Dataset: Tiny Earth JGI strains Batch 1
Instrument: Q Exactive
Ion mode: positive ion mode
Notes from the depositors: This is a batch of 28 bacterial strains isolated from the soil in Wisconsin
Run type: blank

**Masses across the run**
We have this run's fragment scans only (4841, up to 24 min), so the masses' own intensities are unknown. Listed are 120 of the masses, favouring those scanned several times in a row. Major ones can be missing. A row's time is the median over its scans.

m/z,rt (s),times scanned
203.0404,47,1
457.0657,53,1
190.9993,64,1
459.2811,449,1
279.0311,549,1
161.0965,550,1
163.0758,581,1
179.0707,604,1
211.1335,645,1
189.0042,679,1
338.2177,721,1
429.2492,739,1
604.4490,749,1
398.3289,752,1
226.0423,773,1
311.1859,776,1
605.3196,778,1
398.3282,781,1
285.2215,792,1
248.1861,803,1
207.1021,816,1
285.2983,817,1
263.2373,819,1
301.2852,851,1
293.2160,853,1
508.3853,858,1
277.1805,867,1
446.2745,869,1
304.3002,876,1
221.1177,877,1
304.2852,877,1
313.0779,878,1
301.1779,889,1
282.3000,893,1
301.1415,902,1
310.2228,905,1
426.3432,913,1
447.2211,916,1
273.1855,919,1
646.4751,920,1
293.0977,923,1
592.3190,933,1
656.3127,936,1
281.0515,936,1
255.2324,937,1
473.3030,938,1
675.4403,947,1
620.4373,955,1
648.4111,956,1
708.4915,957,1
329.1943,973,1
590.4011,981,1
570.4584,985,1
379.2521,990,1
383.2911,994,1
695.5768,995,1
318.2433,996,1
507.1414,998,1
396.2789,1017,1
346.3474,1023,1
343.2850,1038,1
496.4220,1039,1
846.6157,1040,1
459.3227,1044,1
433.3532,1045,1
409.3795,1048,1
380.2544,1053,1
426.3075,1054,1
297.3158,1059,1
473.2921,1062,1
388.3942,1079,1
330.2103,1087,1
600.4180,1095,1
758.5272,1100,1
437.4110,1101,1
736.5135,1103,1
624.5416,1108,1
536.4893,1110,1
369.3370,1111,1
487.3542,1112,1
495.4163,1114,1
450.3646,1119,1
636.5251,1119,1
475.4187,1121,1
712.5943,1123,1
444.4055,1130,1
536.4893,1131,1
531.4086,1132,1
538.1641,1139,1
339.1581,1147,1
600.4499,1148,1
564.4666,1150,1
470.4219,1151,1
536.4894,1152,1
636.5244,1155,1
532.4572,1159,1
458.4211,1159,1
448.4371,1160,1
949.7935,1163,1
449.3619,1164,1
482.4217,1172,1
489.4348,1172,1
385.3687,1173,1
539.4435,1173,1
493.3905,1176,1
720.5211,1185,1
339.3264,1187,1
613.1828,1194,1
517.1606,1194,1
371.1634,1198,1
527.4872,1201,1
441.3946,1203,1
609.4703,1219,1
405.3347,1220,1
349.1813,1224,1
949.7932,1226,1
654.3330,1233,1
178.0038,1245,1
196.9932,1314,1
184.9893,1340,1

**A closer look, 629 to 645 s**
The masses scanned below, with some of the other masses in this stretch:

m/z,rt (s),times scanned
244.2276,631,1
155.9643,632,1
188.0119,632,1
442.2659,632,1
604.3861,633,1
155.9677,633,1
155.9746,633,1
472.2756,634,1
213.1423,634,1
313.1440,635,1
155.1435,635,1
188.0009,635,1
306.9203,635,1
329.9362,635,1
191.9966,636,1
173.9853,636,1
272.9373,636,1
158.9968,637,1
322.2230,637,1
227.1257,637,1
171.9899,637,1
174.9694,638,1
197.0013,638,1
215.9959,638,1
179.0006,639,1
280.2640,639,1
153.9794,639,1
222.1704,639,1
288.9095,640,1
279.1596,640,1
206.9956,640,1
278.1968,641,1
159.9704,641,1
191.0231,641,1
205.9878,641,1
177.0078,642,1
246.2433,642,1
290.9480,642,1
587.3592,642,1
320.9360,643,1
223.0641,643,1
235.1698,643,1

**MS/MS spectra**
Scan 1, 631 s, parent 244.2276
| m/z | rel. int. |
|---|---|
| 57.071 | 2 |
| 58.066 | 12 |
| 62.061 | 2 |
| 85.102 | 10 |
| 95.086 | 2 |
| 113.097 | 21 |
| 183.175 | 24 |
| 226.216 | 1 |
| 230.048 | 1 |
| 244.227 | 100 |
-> Ion C14H30NO2+, likely [M+H]+ of C14H29NO2; structure open. Confidence 0.87.
Fragment ions:
57.071 C4H9+
58.066 C3H8N+
62.061 C2H8NO+
85.102 C6H13+
95.086 C7H11+
113.097 C7H13O+
183.175 C12H23O+
244.227 C14H30NO2+ precursor
Possible structures for C14H29NO2 [M+H]+ (probability):
CCCCCCC(=O)CCCCCNCCO (in silico): 12%
other: 88%

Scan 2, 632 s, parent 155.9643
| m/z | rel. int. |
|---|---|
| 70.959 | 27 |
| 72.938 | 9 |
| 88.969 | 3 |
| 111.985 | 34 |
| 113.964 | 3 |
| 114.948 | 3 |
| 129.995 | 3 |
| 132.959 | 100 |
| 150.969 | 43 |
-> Reads as inorganic or metal-containing ion. Confidence 0.80.

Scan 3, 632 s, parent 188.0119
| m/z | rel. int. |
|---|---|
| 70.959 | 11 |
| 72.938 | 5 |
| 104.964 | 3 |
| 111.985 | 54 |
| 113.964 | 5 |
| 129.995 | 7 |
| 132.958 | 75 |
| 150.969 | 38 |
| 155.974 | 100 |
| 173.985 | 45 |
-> Reads as inorganic or metal-containing ion. Confidence 0.80.

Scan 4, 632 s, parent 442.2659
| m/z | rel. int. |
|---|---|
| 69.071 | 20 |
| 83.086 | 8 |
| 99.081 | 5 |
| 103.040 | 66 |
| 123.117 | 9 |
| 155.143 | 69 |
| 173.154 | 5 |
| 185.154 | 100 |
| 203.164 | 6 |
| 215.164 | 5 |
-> Ion C19H40NO10+, likely [M+NH4]+ of C19H36O10; structure open. Confidence 0.84.
Fragment ions:
69.071 C5H9+
83.086 C6H11+
99.081 C6H11O+
103.040 C4H7O3+
123.117 C9H15+
155.143 C10H19O+
173.154 C10H21O2+
185.154 C11H21O2+
215.164 C12H23O3+

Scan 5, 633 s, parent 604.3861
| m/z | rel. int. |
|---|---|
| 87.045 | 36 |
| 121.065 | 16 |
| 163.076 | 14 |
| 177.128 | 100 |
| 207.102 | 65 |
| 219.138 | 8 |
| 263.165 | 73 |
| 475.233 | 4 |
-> [M+NH4]+ of C34H50O8, probably Cc1cc(CCC(=O)OCCOCCOCCOC(=O)CCc2cc(C)c(O)c(C(C)(C)C)c2)cc(C(C)(C)C)c1O. Confidence 0.73. Likely class: Benzene and substituted derivatives.
Fragment ions:
87.045 C4H7O2+
121.065 C8H9O+
163.076 C10H11O2+
177.128 C12H17O+ (*Cc1cc(C)c(O)c(C(C)(C)C)c1)
207.102 C12H15O3+
219.138 C14H19O2+ (*C(=O)CCc1cc(C)c(O)c(C(C)(C)C)c1)
263.165 C16H23O3+ (*CCOC(=O)CCc1cc(C)c(O)c(C(C)(C)C)c1)
475.233 C26H35O8+
Possible structures for C34H50O8 [M+NH4]+ (probability):
Cc1cc(CCC(=O)OCCOCCOCCOC(=O)CCc2cc(C)c(O)c(C(C)(C)C)c2)cc(C(C)(C)C)c1O: 73%
other: 27%

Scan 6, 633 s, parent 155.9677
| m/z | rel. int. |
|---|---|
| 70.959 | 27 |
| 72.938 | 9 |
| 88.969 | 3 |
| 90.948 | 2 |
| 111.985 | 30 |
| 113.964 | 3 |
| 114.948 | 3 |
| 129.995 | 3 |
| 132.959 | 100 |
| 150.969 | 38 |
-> Reads as inorganic or metal-containing ion. Confidence 0.80.

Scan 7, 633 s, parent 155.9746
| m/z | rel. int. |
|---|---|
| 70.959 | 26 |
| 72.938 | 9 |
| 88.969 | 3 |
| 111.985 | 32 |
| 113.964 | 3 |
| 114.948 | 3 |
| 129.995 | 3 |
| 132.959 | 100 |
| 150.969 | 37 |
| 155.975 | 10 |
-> Reads as inorganic or metal-containing ion. Confidence 0.80.

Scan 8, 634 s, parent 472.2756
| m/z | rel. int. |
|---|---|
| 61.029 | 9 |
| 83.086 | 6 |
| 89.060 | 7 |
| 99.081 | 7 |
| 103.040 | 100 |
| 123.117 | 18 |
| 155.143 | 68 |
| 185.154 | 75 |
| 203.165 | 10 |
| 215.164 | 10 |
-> Ion C20H42NO11+, likely [M+NH4]+ of C20H38O11; structure open. Confidence 0.85.
Fragment ions:
61.029 C2H5O2+
83.086 C6H11+
89.060 C4H9O2+
99.081 C6H11O+
103.040 C4H7O3+
123.117 C9H15+
155.143 C10H19O+
185.154 C11H21O2+
203.165 C11H23O3+
215.164 C12H23O3+

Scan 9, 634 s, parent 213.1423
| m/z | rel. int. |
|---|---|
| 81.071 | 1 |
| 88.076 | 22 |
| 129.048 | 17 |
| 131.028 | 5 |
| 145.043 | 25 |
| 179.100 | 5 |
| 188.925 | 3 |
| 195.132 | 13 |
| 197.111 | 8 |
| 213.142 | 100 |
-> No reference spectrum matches. No formula scored well. Neutral losses: H2O to 195.132. Fragments with one fitting formula: 81.071 C6H9+.

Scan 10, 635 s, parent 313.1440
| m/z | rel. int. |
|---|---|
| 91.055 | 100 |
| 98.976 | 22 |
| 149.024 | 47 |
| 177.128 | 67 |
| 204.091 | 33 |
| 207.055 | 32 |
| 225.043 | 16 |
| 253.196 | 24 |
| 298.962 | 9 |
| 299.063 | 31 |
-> Tentatively Benzyl butyl phthalate, CCCCOC(=O)c1ccccc1C(=O)OCc1ccccc1 or a related isomer (C19H20O4, [M+H]+). Confidence 0.58.
Fragment ions:
91.055 C7H7+
149.024 C8H5O3+
177.128 C12H17O+

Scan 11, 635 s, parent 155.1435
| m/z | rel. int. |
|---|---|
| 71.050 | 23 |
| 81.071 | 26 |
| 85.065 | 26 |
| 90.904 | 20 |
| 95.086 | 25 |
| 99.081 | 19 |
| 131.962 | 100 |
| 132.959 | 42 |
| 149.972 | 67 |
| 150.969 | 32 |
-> Ion C10H19O+, likely [M+H]+ of C10H18O; structure open. Some main peaks are unassigned, so the spectrum may be mixed.

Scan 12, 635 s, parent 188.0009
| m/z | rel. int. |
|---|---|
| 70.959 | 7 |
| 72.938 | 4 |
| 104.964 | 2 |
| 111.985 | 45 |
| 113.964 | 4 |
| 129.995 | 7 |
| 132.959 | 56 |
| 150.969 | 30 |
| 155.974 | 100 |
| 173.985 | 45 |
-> Reads as inorganic or metal-containing ion. Confidence 0.80.

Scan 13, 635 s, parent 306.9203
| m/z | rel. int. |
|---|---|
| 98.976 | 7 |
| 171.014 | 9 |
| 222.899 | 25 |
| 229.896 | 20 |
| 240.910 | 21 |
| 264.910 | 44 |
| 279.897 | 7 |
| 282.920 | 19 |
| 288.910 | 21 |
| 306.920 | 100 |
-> Reads as inorganic or metal-containing ion. Confidence 0.80.

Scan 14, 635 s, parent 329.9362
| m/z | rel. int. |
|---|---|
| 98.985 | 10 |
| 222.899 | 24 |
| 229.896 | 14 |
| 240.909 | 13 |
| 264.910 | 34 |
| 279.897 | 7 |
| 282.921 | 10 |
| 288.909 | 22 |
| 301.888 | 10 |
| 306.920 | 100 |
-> Reads as inorganic or metal-containing ion. Confidence 0.80.

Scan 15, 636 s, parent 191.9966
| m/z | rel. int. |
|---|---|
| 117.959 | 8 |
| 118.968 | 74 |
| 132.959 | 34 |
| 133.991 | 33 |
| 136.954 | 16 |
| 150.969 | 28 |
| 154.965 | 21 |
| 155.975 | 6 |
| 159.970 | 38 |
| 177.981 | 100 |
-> Reads as inorganic or metal-containing ion. Confidence 0.80.

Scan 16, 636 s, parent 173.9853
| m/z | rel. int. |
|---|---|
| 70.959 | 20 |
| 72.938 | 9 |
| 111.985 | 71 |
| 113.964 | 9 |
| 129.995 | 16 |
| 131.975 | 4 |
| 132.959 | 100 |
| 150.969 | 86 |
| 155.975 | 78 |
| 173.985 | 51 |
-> Reads as inorganic or metal-containing ion. Confidence 0.80.

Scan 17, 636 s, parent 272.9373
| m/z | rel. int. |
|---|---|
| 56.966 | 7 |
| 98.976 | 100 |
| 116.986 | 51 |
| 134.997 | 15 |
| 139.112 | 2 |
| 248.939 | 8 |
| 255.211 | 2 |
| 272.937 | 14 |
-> Reads as inorganic or metal-containing ion. Confidence 0.80.

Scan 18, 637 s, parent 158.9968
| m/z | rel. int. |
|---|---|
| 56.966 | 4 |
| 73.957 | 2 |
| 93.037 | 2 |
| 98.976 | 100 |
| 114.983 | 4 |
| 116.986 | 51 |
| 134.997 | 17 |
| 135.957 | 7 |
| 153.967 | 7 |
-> Reads as inorganic or metal-containing ion. Confidence 0.80.

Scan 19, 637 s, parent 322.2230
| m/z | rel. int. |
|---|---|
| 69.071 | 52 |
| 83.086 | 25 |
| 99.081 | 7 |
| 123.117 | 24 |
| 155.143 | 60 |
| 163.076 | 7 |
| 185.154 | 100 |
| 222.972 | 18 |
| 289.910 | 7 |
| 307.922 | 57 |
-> Ion C15H32NO6+, likely [M+NH4]+ of C15H28O6; structure open. Confidence 0.88.
Fragment ions:
69.071 C5H9+
83.086 C6H11+
99.081 C6H11O+
123.117 C9H15+
155.143 C10H19O+
163.076 C10H11O2+
185.154 C11H21O2+
Possible structures for C15H28O6 [M+NH4]+ (probability):
9-(acetyloxymethoxy)nonoxymethyl acetate, CC(=O)OCOCCCCCCCCCOCOC(C)=O: 14%
other: 86%

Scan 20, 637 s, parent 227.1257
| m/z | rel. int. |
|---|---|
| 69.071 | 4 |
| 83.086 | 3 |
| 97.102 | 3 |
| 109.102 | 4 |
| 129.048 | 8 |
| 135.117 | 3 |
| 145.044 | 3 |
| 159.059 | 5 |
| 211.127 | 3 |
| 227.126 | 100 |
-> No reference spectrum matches. No formula scored well. Fragments with one fitting formula: 97.102 C7H13+, 83.086 C6H11+, 69.071 C5H9+.

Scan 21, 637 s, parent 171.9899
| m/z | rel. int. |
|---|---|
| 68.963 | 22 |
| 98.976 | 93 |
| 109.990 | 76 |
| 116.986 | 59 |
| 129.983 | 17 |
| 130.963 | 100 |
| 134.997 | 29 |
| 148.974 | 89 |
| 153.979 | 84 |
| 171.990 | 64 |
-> Reads as inorganic or metal-containing ion. Confidence 0.80.

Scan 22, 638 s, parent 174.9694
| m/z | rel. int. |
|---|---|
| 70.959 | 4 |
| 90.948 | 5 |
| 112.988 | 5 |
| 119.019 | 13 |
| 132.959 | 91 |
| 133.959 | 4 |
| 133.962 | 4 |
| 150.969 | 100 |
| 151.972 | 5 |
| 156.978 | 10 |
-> Reads as inorganic or metal-containing ion. Confidence 0.80.

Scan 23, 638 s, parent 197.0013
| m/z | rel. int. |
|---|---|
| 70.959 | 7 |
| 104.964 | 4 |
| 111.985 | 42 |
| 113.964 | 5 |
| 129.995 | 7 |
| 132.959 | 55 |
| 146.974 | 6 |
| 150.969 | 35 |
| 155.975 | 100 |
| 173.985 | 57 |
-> Reads as inorganic or metal-containing ion. Confidence 0.80.

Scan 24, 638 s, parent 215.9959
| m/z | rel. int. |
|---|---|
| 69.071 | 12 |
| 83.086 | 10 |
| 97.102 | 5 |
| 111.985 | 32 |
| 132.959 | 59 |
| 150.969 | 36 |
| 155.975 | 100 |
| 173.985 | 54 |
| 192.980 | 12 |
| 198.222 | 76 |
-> Reads as inorganic or metal-containing ion. Confidence 0.80.

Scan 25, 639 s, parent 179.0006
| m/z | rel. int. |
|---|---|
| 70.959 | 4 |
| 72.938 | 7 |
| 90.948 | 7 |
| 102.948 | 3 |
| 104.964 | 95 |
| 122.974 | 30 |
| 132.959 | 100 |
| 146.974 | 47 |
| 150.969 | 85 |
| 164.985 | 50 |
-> Reads as inorganic or metal-containing ion. Confidence 0.80.

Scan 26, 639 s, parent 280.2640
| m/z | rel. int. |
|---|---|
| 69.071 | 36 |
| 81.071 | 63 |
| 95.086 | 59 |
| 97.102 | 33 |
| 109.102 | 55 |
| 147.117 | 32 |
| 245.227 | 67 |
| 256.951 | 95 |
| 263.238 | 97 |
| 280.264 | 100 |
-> The ion is C18H34NO+. Confidence 0.97.
Fragment ions:
69.071 C5H9+
81.071 C6H9+
95.086 C7H11+
97.102 C7H13+
109.102 C8H13+
147.117 C11H15+
245.227 C18H29+
263.238 C18H31O+
280.264 C18H34NO+ precursor

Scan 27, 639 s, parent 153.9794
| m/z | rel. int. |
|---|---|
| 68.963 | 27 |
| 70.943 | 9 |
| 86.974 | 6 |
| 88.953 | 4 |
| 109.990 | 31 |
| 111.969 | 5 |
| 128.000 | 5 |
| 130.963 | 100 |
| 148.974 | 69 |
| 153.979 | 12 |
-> Reads as inorganic or metal-containing ion. Confidence 0.80.

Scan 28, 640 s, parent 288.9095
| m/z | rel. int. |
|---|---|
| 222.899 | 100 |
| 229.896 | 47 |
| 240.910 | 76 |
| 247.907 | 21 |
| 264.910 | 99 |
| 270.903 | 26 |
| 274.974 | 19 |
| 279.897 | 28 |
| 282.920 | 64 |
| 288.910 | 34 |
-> Reads as inorganic or metal-containing ion. Confidence 0.80.

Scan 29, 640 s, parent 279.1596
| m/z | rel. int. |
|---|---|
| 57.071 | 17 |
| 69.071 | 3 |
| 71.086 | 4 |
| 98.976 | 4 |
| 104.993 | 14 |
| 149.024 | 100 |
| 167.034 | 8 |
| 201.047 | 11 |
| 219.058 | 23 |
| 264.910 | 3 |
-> Best ion formula, uncertain: C16H23O4+. This spectrum alone may not be enough to confirm it. Confidence 0.72.
Fragment ions:
57.071 C4H9+
149.024 C8H5O3+
167.034 C8H7O4+

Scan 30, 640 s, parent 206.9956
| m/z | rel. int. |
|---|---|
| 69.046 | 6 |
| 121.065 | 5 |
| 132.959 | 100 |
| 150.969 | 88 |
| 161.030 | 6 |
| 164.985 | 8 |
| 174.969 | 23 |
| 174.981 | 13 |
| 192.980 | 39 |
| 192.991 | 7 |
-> Probably not a sample metabolite as such: iron adduct ion, FeC5H11O5+. Confidence 0.92.

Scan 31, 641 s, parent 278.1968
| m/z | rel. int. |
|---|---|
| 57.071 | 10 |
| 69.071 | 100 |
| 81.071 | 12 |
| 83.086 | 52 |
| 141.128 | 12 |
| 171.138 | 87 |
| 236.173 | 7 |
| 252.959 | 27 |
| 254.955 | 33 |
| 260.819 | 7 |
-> Ion C13H28NO5+, likely [M+NH4]+ of C13H24O5; structure open. Confidence 0.91.
Fragment ions:
57.071 C4H9+
69.071 C5H9+
81.071 C6H9+
83.086 C6H11+
141.128 C9H17O+
171.138 C10H19O2+

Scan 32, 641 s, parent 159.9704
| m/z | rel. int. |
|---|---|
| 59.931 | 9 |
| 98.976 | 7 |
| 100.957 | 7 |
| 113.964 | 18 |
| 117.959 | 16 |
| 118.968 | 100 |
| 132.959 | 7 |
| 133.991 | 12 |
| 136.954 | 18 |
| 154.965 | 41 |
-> Reads as inorganic or metal-containing ion. Confidence 0.80.

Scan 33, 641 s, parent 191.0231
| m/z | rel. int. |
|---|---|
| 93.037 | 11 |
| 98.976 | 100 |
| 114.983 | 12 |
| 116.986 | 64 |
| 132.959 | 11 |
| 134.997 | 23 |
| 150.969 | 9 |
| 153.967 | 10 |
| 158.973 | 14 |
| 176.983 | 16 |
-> Reads as inorganic or metal-containing ion. Confidence 0.80.

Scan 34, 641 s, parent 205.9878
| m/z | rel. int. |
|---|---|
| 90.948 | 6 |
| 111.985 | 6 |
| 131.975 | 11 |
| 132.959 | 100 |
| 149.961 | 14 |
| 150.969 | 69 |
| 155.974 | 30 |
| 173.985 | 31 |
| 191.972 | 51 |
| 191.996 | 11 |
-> Reads as inorganic or metal-containing ion. Confidence 0.80.

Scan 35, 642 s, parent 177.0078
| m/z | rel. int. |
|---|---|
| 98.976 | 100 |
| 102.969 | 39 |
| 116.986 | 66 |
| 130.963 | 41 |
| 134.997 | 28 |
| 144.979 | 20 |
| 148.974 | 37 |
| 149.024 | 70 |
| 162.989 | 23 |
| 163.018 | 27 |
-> Probably not a sample metabolite as such: calcium adduct ion, CaC5H8NO2Na+. Confidence 0.71.

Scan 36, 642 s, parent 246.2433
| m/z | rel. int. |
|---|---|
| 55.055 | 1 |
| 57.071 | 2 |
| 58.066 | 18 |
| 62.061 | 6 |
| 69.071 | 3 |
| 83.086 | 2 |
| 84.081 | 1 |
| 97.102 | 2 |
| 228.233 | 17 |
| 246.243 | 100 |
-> Ion C14H32NO2+, likely [M+H]+ of C14H31NO2; structure open. Confidence 0.76.
Fragment ions:
55.055 C4H7+
57.071 C4H9+
58.066 C3H8N+
62.061 C2H8NO+
69.071 C5H9+
83.086 C6H11+
84.081 C5H10N+
97.102 C7H13+
228.233 C14H30NO+
246.243 C14H32NO2+ precursor
Possible structures for C14H31NO2 [M+H]+ (probability):
2-hydroxy-N,N-dimethyldodecan-1-amine oxide, CCCCCCCCCCC(O)C[N+](C)(C)[O-]: 21%
other: 79%

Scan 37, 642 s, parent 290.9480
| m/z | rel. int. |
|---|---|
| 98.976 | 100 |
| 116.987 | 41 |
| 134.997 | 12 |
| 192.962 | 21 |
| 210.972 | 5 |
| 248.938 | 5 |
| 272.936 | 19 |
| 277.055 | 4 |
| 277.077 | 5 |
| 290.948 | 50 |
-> Reads as inorganic or metal-containing ion. Confidence 0.80.

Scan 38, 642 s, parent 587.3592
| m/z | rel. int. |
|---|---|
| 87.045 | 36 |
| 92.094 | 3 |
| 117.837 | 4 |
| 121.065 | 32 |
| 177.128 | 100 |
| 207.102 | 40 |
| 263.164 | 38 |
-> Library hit: CC(C)(C)c1cc(CCC(=O)OCCOCCOCCOC(=O)CCc2cc(C)c(O)c(C(C)(C)C)c2)cc(C)c1O; C34H50O8; [M+H]+.
Fragment ions:
87.045 C4H7O2+
121.065 C8H9O+
177.128 C12H17O+ (*Cc1cc(C)c(O)c(C(C)(C)C)c1)
207.102 C12H15O3+
263.164 C16H23O3+ (*CCOC(=O)CCc1cc(C)c(O)c(C(C)(C)C)c1)

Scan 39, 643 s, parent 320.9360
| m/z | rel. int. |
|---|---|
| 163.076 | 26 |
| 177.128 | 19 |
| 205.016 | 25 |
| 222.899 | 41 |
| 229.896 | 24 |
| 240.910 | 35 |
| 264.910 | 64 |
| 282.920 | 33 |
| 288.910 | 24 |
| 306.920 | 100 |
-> Reads as inorganic or metal-containing ion. Confidence 0.80.

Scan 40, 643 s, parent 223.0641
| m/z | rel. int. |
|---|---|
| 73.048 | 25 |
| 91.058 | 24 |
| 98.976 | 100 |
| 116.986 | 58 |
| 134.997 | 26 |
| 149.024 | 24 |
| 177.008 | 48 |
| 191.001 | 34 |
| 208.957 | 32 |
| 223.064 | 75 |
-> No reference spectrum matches. No formula scored well.

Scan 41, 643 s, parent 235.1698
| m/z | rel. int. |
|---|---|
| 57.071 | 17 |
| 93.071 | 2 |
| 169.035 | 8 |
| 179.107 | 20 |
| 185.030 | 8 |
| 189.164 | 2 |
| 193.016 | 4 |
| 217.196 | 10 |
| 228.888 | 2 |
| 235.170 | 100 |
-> Ion C15H23O2+, likely [M+H]+ of C15H22O2; structure open. Confidence 0.86.
Fragment ions:
57.071 C4H9+
93.071 C7H9+
179.107 C11H15O2+
189.164 C14H21+
235.170 C15H23O2+ precursor
Possible structures for C15H22O2 [M+H]+ (probability):
3,5-Ditert-butyl-4-hydroxybenzaldehyde, CC(C)(C)c1cc(C=O)cc(C(C)(C)C)c1O: 39%
3,5-Di-tert-butylsalicylaldehyde, CC(C)(C)c1cc(C=O)c(O)c(C(C)(C)C)c1: 10%
other: 51%

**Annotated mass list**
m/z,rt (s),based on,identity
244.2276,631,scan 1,probably C14H29NO2 [M+H]+
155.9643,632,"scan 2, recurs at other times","probably an inorganic or metal-containing ion (perhaps background, or a peak's tail)"
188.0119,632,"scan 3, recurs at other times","probably an inorganic or metal-containing ion (perhaps background, or a peak's tail)"
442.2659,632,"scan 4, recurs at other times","probably C19H36O10 [M+NH4]+ (perhaps background, or a peak's tail)"
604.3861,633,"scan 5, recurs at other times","likely Cc1cc(CCC(=O)OCCOCCOCCOC(=O)CCc2cc(C)c(O)c(C(C)(C)C)c2)cc(C(C)(C)C)c1O, C34H50O8 [M+NH4]+, usually a lab contaminant (perhaps background, or a peak's tail)"
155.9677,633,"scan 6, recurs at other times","probably an inorganic or metal-containing ion (perhaps background, or a peak's tail)"
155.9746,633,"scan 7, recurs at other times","probably an inorganic or metal-containing ion (perhaps background, or a peak's tail)"
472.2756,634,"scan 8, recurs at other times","probably C20H38O11 [M+NH4]+ (perhaps background, or a peak's tail)"
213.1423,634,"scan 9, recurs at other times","unassigned (perhaps background, or a peak's tail)"
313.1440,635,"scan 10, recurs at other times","tentatively Benzyl butyl phthalate or an isomer, C19H20O4 [M+H]+, usually a lab contaminant (perhaps background, or a peak's tail)"
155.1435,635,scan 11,probably C10H18O [M+H]+ (the spectrum may be mixed)
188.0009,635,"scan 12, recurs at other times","probably an inorganic or metal-containing ion (perhaps background, or a peak's tail)"
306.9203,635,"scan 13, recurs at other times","probably an inorganic or metal-containing ion (perhaps background, or a peak's tail)"
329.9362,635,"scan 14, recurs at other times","probably an inorganic or metal-containing ion (perhaps background, or a peak's tail)"
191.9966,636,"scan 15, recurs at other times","probably an inorganic or metal-containing ion (perhaps background, or a peak's tail)"
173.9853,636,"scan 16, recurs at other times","probably an inorganic or metal-containing ion (perhaps background, or a peak's tail)"
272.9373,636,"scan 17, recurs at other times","probably an inorganic or metal-containing ion (perhaps background, or a peak's tail)"
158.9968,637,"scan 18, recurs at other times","probably an inorganic or metal-containing ion (perhaps background, or a peak's tail)"
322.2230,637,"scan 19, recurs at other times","probably C15H28O6 [M+NH4]+ (perhaps background, or a peak's tail)"
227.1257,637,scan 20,unassigned
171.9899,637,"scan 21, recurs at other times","probably an inorganic or metal-containing ion (perhaps background, or a peak's tail)"
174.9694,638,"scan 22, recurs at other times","probably an inorganic or metal-containing ion (perhaps background, or a peak's tail)"
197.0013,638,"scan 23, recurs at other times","probably an inorganic or metal-containing ion (perhaps background, or a peak's tail)"
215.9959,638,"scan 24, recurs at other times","probably an inorganic or metal-containing ion (perhaps background, or a peak's tail)"
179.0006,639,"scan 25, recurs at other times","probably an inorganic or metal-containing ion (perhaps background, or a peak's tail)"
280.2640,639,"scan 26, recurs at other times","C18H34NO+ (perhaps background, or a peak's tail)"
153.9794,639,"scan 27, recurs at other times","probably an inorganic or metal-containing ion (perhaps background, or a peak's tail)"
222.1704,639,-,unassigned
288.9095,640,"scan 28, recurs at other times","probably an inorganic or metal-containing ion (perhaps background, or a peak's tail)"
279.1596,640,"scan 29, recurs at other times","tentatively C16H23O4+ (perhaps background, or a peak's tail)"
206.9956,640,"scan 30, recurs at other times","probably an iron adduct ion (perhaps background, or a peak's tail)"
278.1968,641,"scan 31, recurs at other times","probably C13H24O5 [M+NH4]+ (perhaps background, or a peak's tail)"
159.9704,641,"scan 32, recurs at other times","probably an inorganic or metal-containing ion (perhaps background, or a peak's tail)"
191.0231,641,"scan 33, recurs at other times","probably an inorganic or metal-containing ion (perhaps background, or a peak's tail)"
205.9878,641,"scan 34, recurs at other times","probably an inorganic or metal-containing ion (perhaps background, or a peak's tail)"
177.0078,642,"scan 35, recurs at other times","probably a calcium adduct ion (perhaps background, or a peak's tail)"
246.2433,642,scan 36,probably C14H31NO2 [M+H]+
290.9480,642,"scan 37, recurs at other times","probably an inorganic or metal-containing ion (perhaps background, or a peak's tail)"
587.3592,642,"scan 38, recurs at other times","putatively Cc1cc(CCC(=O)OCCOCCOCCOC(=O)CCc2cc(C)c(O)c(C(C)(C)C)c2)cc(C(C)(C)C)c1O, C34H50O8 [M+H]+, usually a lab contaminant (perhaps background, or a peak's tail)"
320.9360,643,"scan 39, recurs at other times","probably an inorganic or metal-containing ion (perhaps background, or a peak's tail)"
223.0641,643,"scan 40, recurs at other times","unassigned (perhaps background, or a peak's tail)"
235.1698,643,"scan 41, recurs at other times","probably C15H22O2 [M+H]+ (perhaps background, or a peak's tail)"